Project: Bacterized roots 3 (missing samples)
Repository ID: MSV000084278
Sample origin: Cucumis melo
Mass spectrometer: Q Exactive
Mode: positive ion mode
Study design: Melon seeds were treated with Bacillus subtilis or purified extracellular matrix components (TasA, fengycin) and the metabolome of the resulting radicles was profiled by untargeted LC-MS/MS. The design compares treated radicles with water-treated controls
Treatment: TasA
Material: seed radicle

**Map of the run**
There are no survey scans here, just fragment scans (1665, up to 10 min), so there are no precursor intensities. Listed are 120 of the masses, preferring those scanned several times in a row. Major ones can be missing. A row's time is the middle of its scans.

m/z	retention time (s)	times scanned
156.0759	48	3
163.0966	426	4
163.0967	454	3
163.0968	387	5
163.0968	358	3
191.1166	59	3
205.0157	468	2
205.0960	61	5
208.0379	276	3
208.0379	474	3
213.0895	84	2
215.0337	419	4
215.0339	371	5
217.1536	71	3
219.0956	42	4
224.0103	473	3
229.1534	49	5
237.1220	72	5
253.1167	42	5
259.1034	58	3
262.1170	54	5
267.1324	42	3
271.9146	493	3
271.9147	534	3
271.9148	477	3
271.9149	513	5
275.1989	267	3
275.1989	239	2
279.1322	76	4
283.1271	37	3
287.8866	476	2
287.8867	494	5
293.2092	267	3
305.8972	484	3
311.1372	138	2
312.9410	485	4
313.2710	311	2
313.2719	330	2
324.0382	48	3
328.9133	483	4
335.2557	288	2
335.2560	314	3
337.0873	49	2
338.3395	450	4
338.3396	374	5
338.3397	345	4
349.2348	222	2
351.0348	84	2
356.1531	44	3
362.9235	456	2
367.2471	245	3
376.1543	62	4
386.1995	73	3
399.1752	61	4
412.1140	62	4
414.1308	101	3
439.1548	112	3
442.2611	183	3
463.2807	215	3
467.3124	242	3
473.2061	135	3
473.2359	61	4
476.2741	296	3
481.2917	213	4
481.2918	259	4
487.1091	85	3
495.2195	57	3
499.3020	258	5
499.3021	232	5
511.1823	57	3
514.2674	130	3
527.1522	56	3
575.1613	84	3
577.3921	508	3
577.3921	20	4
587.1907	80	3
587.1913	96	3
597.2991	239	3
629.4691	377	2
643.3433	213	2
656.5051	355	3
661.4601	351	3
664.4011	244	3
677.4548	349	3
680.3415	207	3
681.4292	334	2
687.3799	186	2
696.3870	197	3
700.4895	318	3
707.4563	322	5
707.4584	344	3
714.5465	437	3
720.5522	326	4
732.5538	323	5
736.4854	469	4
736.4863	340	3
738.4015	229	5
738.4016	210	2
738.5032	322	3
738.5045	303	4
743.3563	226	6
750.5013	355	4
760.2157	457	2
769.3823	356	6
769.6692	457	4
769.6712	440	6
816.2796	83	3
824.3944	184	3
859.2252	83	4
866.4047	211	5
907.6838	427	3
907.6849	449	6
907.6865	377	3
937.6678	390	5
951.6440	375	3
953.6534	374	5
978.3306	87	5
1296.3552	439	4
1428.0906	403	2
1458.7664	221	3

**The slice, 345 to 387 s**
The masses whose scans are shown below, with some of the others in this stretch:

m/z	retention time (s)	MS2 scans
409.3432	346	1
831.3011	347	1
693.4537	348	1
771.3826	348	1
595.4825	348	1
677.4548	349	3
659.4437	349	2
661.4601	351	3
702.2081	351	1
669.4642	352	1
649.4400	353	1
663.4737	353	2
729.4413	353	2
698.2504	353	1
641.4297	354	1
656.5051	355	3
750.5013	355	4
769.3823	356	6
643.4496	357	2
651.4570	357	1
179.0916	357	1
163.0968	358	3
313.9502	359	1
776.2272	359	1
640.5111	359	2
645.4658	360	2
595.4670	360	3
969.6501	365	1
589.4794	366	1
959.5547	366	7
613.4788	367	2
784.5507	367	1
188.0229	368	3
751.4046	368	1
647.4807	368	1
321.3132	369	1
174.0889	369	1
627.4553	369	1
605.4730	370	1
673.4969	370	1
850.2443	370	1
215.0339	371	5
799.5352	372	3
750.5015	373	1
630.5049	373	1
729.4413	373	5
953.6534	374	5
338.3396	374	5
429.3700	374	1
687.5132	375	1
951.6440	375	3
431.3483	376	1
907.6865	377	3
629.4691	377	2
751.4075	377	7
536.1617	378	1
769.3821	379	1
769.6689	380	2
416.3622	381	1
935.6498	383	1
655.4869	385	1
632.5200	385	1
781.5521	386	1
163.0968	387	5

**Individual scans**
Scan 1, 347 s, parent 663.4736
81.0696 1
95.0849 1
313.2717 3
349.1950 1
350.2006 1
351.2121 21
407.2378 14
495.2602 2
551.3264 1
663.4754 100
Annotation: [M+Na]+ of C37H68O8; a weak lead is CCCCCC(O)C=CC1C(O)CC(O)C1CCCCCCC(=O)OCC(O)COC(=O)CCCCCCCCCCC(C)C or something close to it. Confidence 0.50.
Annotated peaks:
- 81.0696 C6H9+
- 313.2717 C19H37O3+
- 349.1950 C18H30NaO5+
- 351.2121 C18H32NaO5+
- 407.2378 C21H36NaO6+
- 663.4754 C37H68NaO8+ (precursor)

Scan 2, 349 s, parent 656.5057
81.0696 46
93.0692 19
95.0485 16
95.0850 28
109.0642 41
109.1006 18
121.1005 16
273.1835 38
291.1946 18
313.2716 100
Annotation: Ion C37H70NO8+, likely [M+NH4]+ of C37H66O8; structure open. Confidence 0.98.
Annotated peaks:
- 81.0696 C6H9+
- 93.0692 C7H9+
- 95.0485 C6H7O+
- 95.0850 C7H11+
- 109.0642 C7H9O+
- 109.1006 C8H13+
- 121.1005 C9H13+
- 273.1835 C18H25O2+
- 291.1946 C18H27O3+
- 313.2716 C19H37O3+
Ranked candidates for C37H66O8 [M+NH4]+:
- CCCCCCCCCCCCCCCC(=O)OCC(O)COC(=O)CC=CCC1C(O)CC(O)C1C=CC(O)CCCCC, p=0.10
- CCCCCC(O)C=CC1C(O)CC(O)C1CC=CCC(=O)OCC(O)COC(=O)CCCCCCCCCCCCC(C)C, p=0.07
- Bullatalicin, CCCCCCCCCCC(O)C1CCC(C(O)CCC(O)C2CCC(CCCCCCCC(O)CC3=CC(C)OC3=O)O2)O1, p=0.05
- something else, p=0.78

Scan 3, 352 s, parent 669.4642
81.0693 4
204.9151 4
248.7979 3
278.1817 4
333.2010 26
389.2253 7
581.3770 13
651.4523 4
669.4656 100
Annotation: Ranked ion formulas (unconfirmed): C36H65N2O9+, score 0.79. If right, neutral C36H64N2O9, [M+H]+. Under C36H65N2O9+: assigned ions: 651.4523 C36H63N2O8+, 581.3770 C31H53N2O8+, 389.2253 C18H33N2O7+, 333.2010 C15H29N2O6+, 81.0693 C6H9+. Precursor loses H2O to 651.4523.

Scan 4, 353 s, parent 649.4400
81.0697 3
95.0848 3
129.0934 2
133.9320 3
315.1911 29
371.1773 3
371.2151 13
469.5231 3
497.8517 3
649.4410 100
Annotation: Small ions: 95.0848 C7H11+, 81.0697 C6H9+.

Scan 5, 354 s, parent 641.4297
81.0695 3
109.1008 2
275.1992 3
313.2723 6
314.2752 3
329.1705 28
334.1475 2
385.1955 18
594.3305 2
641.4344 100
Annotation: Small ions: 109.1008 C8H13+, 81.0695 C6H9+.

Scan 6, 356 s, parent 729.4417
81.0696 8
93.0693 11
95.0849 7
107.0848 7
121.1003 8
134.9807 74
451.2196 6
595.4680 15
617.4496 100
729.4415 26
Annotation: [M+Na]+ of C40H67O8P: CCC=CCC=CCC=CCCCCCCCC(=O)OCC(COP(=O)(O)OC)OC(=O)CCCCCCCC=CCC=CCC=CCC, or an isomer much like it. Confidence 0.97.
Annotated peaks:
- 81.0696 C6H9+
- 93.0693 C7H9+
- 95.0849 C7H11+
- 107.0848 C8H11+
- 121.1003 C9H13+
- 134.9807 CH5NaO4P+
- 729.4415 C40H67NaO8P+ (precursor)
Ranked candidates for C40H67O8P [M+Na]+:
- CCC=CCC=CCC=CCCCCCCCC(=O)OCC(COP(=O)(O)OC)OC(=O)CCCCCCCC=CCC=CCC=CCC, p=0.42
- CCC=CCC=CCC=CCC=CCCCCCCC(=O)OC(COC(=O)CCCCCCCC=CCC=CCCC)COP(=O)(O)OC, p=0.07
- something else, p=0.51

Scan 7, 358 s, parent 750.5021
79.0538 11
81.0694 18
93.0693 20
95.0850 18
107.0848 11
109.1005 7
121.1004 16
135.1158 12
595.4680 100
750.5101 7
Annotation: Composition C42H73NO8P+; not identified further. Confidence 0.96. Class: Glycerophospholipids.
Annotated peaks:
- 79.0538 C6H7+
- 81.0694 C6H9+
- 93.0693 C7H9+
- 95.0850 C7H11+
- 107.0848 C8H11+
- 109.1005 C8H13+
- 121.1004 C9H13+
- 135.1158 C10H15+
- 750.5101 C42H73NO8P+ (precursor)

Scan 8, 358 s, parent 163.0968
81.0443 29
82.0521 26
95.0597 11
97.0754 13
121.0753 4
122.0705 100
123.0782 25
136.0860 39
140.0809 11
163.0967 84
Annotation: Composition C8H11N4+; not identified further. Confidence 1.00.
Annotated peaks:
- 81.0443 C4H5N2+ (C4H6N2 lost)
- 95.0597 C5H7N2+ (C3H4N2 lost)
- 97.0754 C5H9N2+ (C3H2N2 lost)
- 121.0753 C7H9N2+ (CH2N2 lost)
- 122.0705 C6H8N3+ (C2H3N lost)
- 123.0782 C6H9N3+•
- 136.0860 C7H10N3+ (HCN lost)
- 163.0967 C8H11N4+ (precursor)

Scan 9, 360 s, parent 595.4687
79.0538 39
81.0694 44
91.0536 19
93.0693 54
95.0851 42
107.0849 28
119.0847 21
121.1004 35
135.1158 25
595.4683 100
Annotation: Composition C39H63O4+; not identified further. Confidence 1.00. Class: Glycerolipids.
Annotated peaks:
- 79.0538 C6H7+
- 81.0694 C6H9+
- 91.0536 C7H7+
- 93.0693 C7H9+
- 95.0851 C7H11+
- 107.0849 C8H11+
- 119.0847 C9H11+
- 121.1004 C9H13+
- 135.1158 C10H15+
- 595.4683 C39H63O4+ (precursor)

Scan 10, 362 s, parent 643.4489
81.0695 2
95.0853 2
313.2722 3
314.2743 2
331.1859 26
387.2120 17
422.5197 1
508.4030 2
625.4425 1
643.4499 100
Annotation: Best ion formula, uncertain: C37H64NaO7+. Confidence 0.67.
Annotated peaks:
- 81.0695 C6H9+
- 95.0853 C7H11+
- 313.2722 C19H37O3+
- 331.1859 C18H28NaO4+
- 387.2120 C21H32NaO5+
- 625.4425 C37H62NaO6+ (H2O lost)
- 643.4499 C37H64NaO7+ (precursor)

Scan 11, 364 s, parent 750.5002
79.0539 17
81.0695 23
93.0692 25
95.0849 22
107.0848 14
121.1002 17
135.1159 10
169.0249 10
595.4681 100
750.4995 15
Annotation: Composition C42H73NO8P+; not identified further. Confidence 0.96.
Annotated peaks:
- 79.0539 C6H7+
- 81.0695 C6H9+
- 93.0692 C7H9+
- 95.0849 C7H11+
- 107.0848 C8H11+
- 121.1002 C9H13+
- 135.1159 C10H15+
- 169.0249 C4H10O5P+
- 750.4995 C42H73NO8P+ (precursor)

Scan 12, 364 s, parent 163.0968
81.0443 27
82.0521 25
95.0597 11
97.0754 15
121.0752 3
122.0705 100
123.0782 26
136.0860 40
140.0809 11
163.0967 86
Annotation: Composition C8H11N4+; not identified further. Confidence 1.00.
Annotated peaks:
- 81.0443 C4H5N2+ (C4H6N2 lost)
- 95.0597 C5H7N2+ (C3H4N2 lost)
- 97.0754 C5H9N2+ (C3H2N2 lost)
- 122.0705 C6H8N3+ (C2H3N lost)
- 123.0782 C6H9N3+•
- 136.0860 C7H10N3+ (HCN lost)
- 163.0967 C8H11N4+ (precursor)

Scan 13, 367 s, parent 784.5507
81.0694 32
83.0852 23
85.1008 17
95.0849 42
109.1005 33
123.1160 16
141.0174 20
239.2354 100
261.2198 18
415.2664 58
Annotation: Small ions: 141.0174 C6H5O4+, 123.1160 C9H15+, 109.1005 C8H13+, 95.0849 C7H11+, 85.1008 C6H13+, 83.0852 C6H11+, 81.0694 C6H9+.

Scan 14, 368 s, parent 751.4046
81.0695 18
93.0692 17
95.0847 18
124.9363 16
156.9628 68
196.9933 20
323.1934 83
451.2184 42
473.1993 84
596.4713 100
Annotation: Small ions: 95.0847 C7H11+, 93.0692 C7H9+, 81.0695 C6H9+.

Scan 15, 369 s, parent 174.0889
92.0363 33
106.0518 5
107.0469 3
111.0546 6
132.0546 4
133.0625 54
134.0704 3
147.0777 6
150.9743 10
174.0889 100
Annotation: Precursor loses HCN to 147.0777. Small ions: 134.0704 C7H8N3+, 132.0546 C7H6N3+.

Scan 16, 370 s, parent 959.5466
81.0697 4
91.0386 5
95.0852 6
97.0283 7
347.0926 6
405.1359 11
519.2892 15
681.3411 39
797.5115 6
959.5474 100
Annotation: Small ions: 97.0283 C5H5O2+, 95.0852 C7H11+, 91.0386 C3H7O3+, 81.0697 C6H9+.

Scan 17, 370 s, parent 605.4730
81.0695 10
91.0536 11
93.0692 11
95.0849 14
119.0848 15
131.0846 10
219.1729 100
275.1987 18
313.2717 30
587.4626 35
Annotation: Best ion formula, uncertain: C37H65O6+.
Annotated peaks:
- 81.0695 C6H9+
- 91.0536 C7H7+
- 93.0692 C7H9+
- 95.0849 C7H11+
- 119.0848 C9H11+
- 131.0846 C10H11+
- 219.1729 C15H23O+
- 275.1987 C18H27O2+
- 313.2717 C19H37O3+
- 587.4626 C37H63O5+ (H2O lost)

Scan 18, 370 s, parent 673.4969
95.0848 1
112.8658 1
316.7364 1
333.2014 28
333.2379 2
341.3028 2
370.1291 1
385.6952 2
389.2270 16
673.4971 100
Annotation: Best ion formula, uncertain: C39H70NaO7+. Confidence 0.67.
Annotated peaks:
- 95.0848 C7H11+
- 333.2014 C18H30NaO4+
- 333.2379 C19H34NaO3+
- 341.3028 C21H41O3+
- 389.2270 C21H34NaO5+
- 673.4971 C39H70NaO7+ (precursor)

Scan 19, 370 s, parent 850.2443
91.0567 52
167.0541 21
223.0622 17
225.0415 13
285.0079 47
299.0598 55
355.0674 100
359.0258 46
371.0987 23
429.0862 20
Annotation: Likely siloxane background ion. Confidence 0.95.

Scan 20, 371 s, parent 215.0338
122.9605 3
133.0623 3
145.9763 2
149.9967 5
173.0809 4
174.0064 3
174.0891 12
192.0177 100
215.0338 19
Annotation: Reads as iron adduct ion (FeC6H13N3O2+). Confidence 0.63.

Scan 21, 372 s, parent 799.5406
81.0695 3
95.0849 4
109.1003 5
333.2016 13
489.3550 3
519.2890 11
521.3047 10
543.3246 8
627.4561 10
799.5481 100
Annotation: Small ions: 109.1003 C8H13+, 95.0849 C7H11+, 81.0695 C6H9+.

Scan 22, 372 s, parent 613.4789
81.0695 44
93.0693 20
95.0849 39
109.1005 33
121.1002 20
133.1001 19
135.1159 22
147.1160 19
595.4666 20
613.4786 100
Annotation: Ion C39H65O5+, likely [M+H]+ of C39H64O5; structure open. Confidence 0.96.
Annotated peaks:
- 81.0695 C6H9+
- 93.0693 C7H9+
- 95.0849 C7H11+
- 109.1005 C8H13+
- 121.1002 C9H13+
- 133.1001 C10H13+
- 135.1159 C10H15+
- 147.1160 C11H15+
- 595.4666 C39H63O4+ (H2O lost)
- 613.4786 C39H65O5+ (precursor)

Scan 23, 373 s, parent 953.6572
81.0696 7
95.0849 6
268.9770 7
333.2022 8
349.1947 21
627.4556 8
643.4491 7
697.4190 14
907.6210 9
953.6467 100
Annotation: Small ions: 95.0849 C7H11+, 81.0696 C6H9+.

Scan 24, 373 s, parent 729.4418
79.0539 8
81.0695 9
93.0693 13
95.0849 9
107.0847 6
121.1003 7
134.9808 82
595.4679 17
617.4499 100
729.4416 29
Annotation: [M+Na]+ of C40H67O8P: CCC=CCC=CCC=CCCCCCCCC(=O)OCC(COP(=O)(O)OC)OC(=O)CCCCCCCC=CCC=CCC=CCC, or an isomer much like it. Confidence 0.97.
Annotated peaks:
- 79.0539 C6H7+
- 81.0695 C6H9+
- 93.0693 C7H9+
- 95.0849 C7H11+
- 107.0847 C8H11+
- 121.1003 C9H13+
- 134.9808 CH5NaO4P+
- 729.4416 C40H67NaO8P+ (precursor)
Ranked candidates for C40H67O8P [M+Na]+:
- CCC=CCC=CCC=CCCCCCCCC(=O)OCC(COP(=O)(O)OC)OC(=O)CCCCCCCC=CCC=CCC=CCC, p=0.42
- CCC=CCC=CCC=CCC=CCCCCCCC(=O)OC(COC(=O)CCCCCCCC=CCC=CCCC)COP(=O)(O)OC, p=0.07
- something else, p=0.51

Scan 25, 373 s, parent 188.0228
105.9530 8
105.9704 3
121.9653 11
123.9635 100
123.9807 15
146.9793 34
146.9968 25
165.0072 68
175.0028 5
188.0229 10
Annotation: Reads as iron adduct ion (FeC5H12N2O2+). Confidence 0.81.

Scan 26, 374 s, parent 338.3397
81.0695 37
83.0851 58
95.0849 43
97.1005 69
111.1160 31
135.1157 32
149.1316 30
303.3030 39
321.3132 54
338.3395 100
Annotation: Ion C22H44NO+, likely [M+H]+ of C22H43NO; structure open. Confidence 0.97.
Annotated peaks:
- 81.0695 C6H9+
- 83.0851 C6H11+
- 95.0849 C7H11+
- 97.1005 C7H13+
- 111.1160 C8H15+
- 135.1157 C10H15+
- 149.1316 C11H17+
- 303.3030 C22H39+ (H2O + NH3 lost)
- 321.3132 C22H41O+ (NH3 lost)
- 338.3395 C22H44NO+ (precursor)

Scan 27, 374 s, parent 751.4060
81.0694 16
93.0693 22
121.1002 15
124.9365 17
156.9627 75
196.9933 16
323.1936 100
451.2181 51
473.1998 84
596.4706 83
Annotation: Small ions: 121.1002 C9H13+, 93.0693 C7H9+, 81.0694 C6H9+.

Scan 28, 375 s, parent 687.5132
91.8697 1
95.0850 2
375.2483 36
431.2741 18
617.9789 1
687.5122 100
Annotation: Ranked ion formulas (unconfirmed): C40H72NaO7+, score 0.29. Small ions: 95.0850 C7H11+.

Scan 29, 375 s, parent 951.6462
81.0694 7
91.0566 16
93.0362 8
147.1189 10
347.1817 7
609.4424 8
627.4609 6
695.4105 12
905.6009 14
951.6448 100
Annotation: Small ions: 81.0694 C6H9+.

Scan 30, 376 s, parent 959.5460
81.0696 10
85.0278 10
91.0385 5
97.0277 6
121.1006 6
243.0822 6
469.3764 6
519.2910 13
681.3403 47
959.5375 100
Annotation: Small ions: 121.1006 C9H13+, 97.0277 C5H5O2+, 91.0385 C3H7O3+, 85.0278 C4H5O2+, 81.0696 C6H9+.

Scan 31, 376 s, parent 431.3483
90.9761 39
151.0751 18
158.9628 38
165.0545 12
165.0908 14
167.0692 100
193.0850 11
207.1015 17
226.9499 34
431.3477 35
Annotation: Unknown.

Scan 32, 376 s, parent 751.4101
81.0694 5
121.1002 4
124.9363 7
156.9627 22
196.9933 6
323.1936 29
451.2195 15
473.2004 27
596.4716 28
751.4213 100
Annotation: Small ions: 121.1002 C9H13+, 81.0694 C6H9+.

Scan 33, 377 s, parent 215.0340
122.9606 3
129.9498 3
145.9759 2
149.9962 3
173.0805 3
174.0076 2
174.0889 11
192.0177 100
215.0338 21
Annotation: Reads as iron adduct ion (FeC6H13N3O2+). Confidence 0.63.

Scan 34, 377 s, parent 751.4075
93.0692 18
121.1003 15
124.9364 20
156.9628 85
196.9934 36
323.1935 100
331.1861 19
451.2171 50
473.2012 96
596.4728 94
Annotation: Small ions: 121.1003 C9H13+, 93.0692 C7H9+.

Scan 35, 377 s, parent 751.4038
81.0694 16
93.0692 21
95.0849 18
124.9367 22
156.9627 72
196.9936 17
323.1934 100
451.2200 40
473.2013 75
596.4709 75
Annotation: Small ions: 95.0849 C7H11+, 93.0692 C7H9+, 81.0694 C6H9+.

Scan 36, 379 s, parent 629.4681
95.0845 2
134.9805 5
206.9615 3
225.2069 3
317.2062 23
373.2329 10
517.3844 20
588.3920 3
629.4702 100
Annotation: Best ion formula, uncertain: C37H66NaO6+.
Annotated peaks:
- 95.0845 C7H11+
- 317.2062 C18H30NaO3+
- 373.2329 C21H34NaO4+
- 629.4702 C37H66NaO6+ (precursor)

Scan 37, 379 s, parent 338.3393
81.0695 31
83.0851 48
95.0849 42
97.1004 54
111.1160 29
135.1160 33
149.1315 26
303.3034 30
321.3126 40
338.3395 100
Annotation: Ion C22H44NO+, likely [M+H]+ of C22H43NO; structure open. Confidence 0.97.
Annotated peaks:
- 81.0695 C6H9+
- 83.0851 C6H11+
- 95.0849 C7H11+
- 97.1004 C7H13+
- 111.1160 C8H15+
- 135.1160 C10H15+
- 149.1315 C11H17+
- 303.3034 C22H39+ (H2O + NH3 lost)
- 321.3126 C22H41O+ (NH3 lost)
- 338.3395 C22H44NO+ (precursor)

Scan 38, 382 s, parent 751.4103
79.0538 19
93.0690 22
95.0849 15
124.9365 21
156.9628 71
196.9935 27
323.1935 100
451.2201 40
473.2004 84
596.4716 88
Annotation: Small ions: 95.0849 C7H11+, 93.0690 C7H9+, 79.0538 C6H7+.

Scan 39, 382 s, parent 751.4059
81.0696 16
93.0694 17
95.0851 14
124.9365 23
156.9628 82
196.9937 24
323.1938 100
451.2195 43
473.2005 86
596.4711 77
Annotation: Small ions: 95.0851 C7H11+, 93.0694 C7H9+, 81.0696 C6H9+.

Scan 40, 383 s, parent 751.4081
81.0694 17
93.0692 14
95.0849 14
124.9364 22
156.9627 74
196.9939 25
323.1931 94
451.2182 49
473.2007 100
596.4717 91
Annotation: Small ions: 95.0849 C7H11+, 93.0692 C7H9+, 81.0694 C6H9+.

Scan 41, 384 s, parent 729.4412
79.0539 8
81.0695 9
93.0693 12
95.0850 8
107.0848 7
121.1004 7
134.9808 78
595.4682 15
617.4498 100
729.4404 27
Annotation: [M+Na]+ of C40H67O8P: CCC=CCC=CCC=CCCCCCCCC(=O)OCC(COP(=O)(O)OC)OC(=O)CCCCCCCC=CCC=CCC=CCC, or an isomer much like it. Confidence 0.97.
Annotated peaks:
- 79.0539 C6H7+
- 81.0695 C6H9+
- 93.0693 C7H9+
- 95.0850 C7H11+
- 107.0848 C8H11+
- 121.1004 C9H13+
- 134.9808 CH5NaO4P+
- 729.4404 C40H67NaO8P+ (precursor)
Ranked candidates for C40H67O8P [M+Na]+:
- CCC=CCC=CCC=CCCCCCCCC(=O)OCC(COP(=O)(O)OC)OC(=O)CCCCCCCC=CCC=CCC=CCC, p=0.42
- CCC=CCC=CCC=CCC=CCCCCCCC(=O)OC(COC(=O)CCCCCCCC=CCC=CCCC)COP(=O)(O)OC, p=0.07
- something else, p=0.51

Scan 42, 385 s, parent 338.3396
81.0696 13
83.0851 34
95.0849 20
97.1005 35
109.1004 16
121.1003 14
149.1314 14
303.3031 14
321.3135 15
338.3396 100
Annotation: Ion C22H44NO+, likely [M+H]+ of C22H43NO; structure open. Confidence 0.95.
Annotated peaks:
- 81.0696 C6H9+
- 83.0851 C6H11+
- 95.0849 C7H11+
- 97.1005 C7H13+
- 109.1004 C8H13+
- 121.1003 C9H13+
- 149.1314 C11H17+
- 303.3031 C22H39+ (H2O + NH3 lost)
- 321.3135 C22H41O+ (NH3 lost)
- 338.3396 C22H44NO+ (precursor)

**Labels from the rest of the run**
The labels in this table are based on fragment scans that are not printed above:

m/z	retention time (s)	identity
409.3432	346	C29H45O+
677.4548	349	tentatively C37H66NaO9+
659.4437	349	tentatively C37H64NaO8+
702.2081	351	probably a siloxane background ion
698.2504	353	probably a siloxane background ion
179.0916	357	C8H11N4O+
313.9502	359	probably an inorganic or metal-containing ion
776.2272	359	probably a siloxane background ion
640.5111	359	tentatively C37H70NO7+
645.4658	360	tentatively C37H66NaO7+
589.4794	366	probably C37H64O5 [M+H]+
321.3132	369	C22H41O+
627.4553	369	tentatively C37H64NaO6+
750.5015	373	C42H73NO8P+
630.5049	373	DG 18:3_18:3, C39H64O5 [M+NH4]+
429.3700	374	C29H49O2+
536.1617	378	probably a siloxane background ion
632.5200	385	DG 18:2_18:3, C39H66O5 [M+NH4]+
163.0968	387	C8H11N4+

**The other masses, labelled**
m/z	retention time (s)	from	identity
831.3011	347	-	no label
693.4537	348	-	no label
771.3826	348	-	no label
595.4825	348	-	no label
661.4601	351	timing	probably [M+Na]+ of the molecule that gives 656.5051 (C37H66O8)
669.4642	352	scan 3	no label
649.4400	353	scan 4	no label
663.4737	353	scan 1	tentatively CCCCCC(O)C=CC1C(O)CC(O)C1CCCCCCC(=O)OCC(O)COC(=O)CCCCCCCCCCC(C)C or an isomer, C37H68O8 [M+Na]+
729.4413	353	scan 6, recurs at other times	CCC=CCC=CCC=CCCCCCCCC(=O)OCC(COP(=O)(O)OC)OC(=O)CCCCCCCC=CCC=CCC=CCC or an isomer, C40H67O8P [M+Na]+ (perhaps background, or a peak's tail)
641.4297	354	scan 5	no label
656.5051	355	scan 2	probably C37H66O8 [M+NH4]+
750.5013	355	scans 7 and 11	C42H73NO8P+
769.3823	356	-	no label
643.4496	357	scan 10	tentatively C37H64NaO7+
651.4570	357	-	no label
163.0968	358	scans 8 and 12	C8H11N4+
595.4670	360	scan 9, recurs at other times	C39H63O4+ (perhaps background, or a peak's tail)
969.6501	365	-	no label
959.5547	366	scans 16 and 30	no label
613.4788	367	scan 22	probably C39H64O5 [M+H]+
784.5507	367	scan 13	no label
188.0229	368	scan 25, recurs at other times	probably an iron adduct ion (perhaps background, or a peak's tail)
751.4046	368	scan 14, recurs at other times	no label (perhaps background, or a peak's tail)
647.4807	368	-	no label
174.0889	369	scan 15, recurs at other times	no label (perhaps background, or a peak's tail)
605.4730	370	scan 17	tentatively C37H65O6+
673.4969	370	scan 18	tentatively C39H70NaO7+
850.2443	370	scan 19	probably a siloxane background ion
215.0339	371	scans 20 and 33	probably an iron adduct ion
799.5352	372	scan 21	no label
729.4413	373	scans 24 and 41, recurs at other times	CCC=CCC=CCC=CCCCCCCCC(=O)OCC(COP(=O)(O)OC)OC(=O)CCCCCCCC=CCC=CCC=CCC or an isomer, C40H67O8P [M+Na]+ (perhaps background, or a peak's tail)
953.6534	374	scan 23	no label
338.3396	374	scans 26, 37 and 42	probably C22H43NO [M+H]+
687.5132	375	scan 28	no label
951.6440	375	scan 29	no label
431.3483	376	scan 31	no label
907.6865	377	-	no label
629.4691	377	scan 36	tentatively C37H66NaO6+
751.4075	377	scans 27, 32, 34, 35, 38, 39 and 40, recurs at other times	no label (perhaps background, or a peak's tail)
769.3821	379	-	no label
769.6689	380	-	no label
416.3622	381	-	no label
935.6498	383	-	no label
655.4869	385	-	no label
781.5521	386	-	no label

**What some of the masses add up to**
- At 355 s, 2 masses probably come from one molecule, C37H66O8: 656.5051 [M+NH4]+ and 661.4601 [M+Na]+.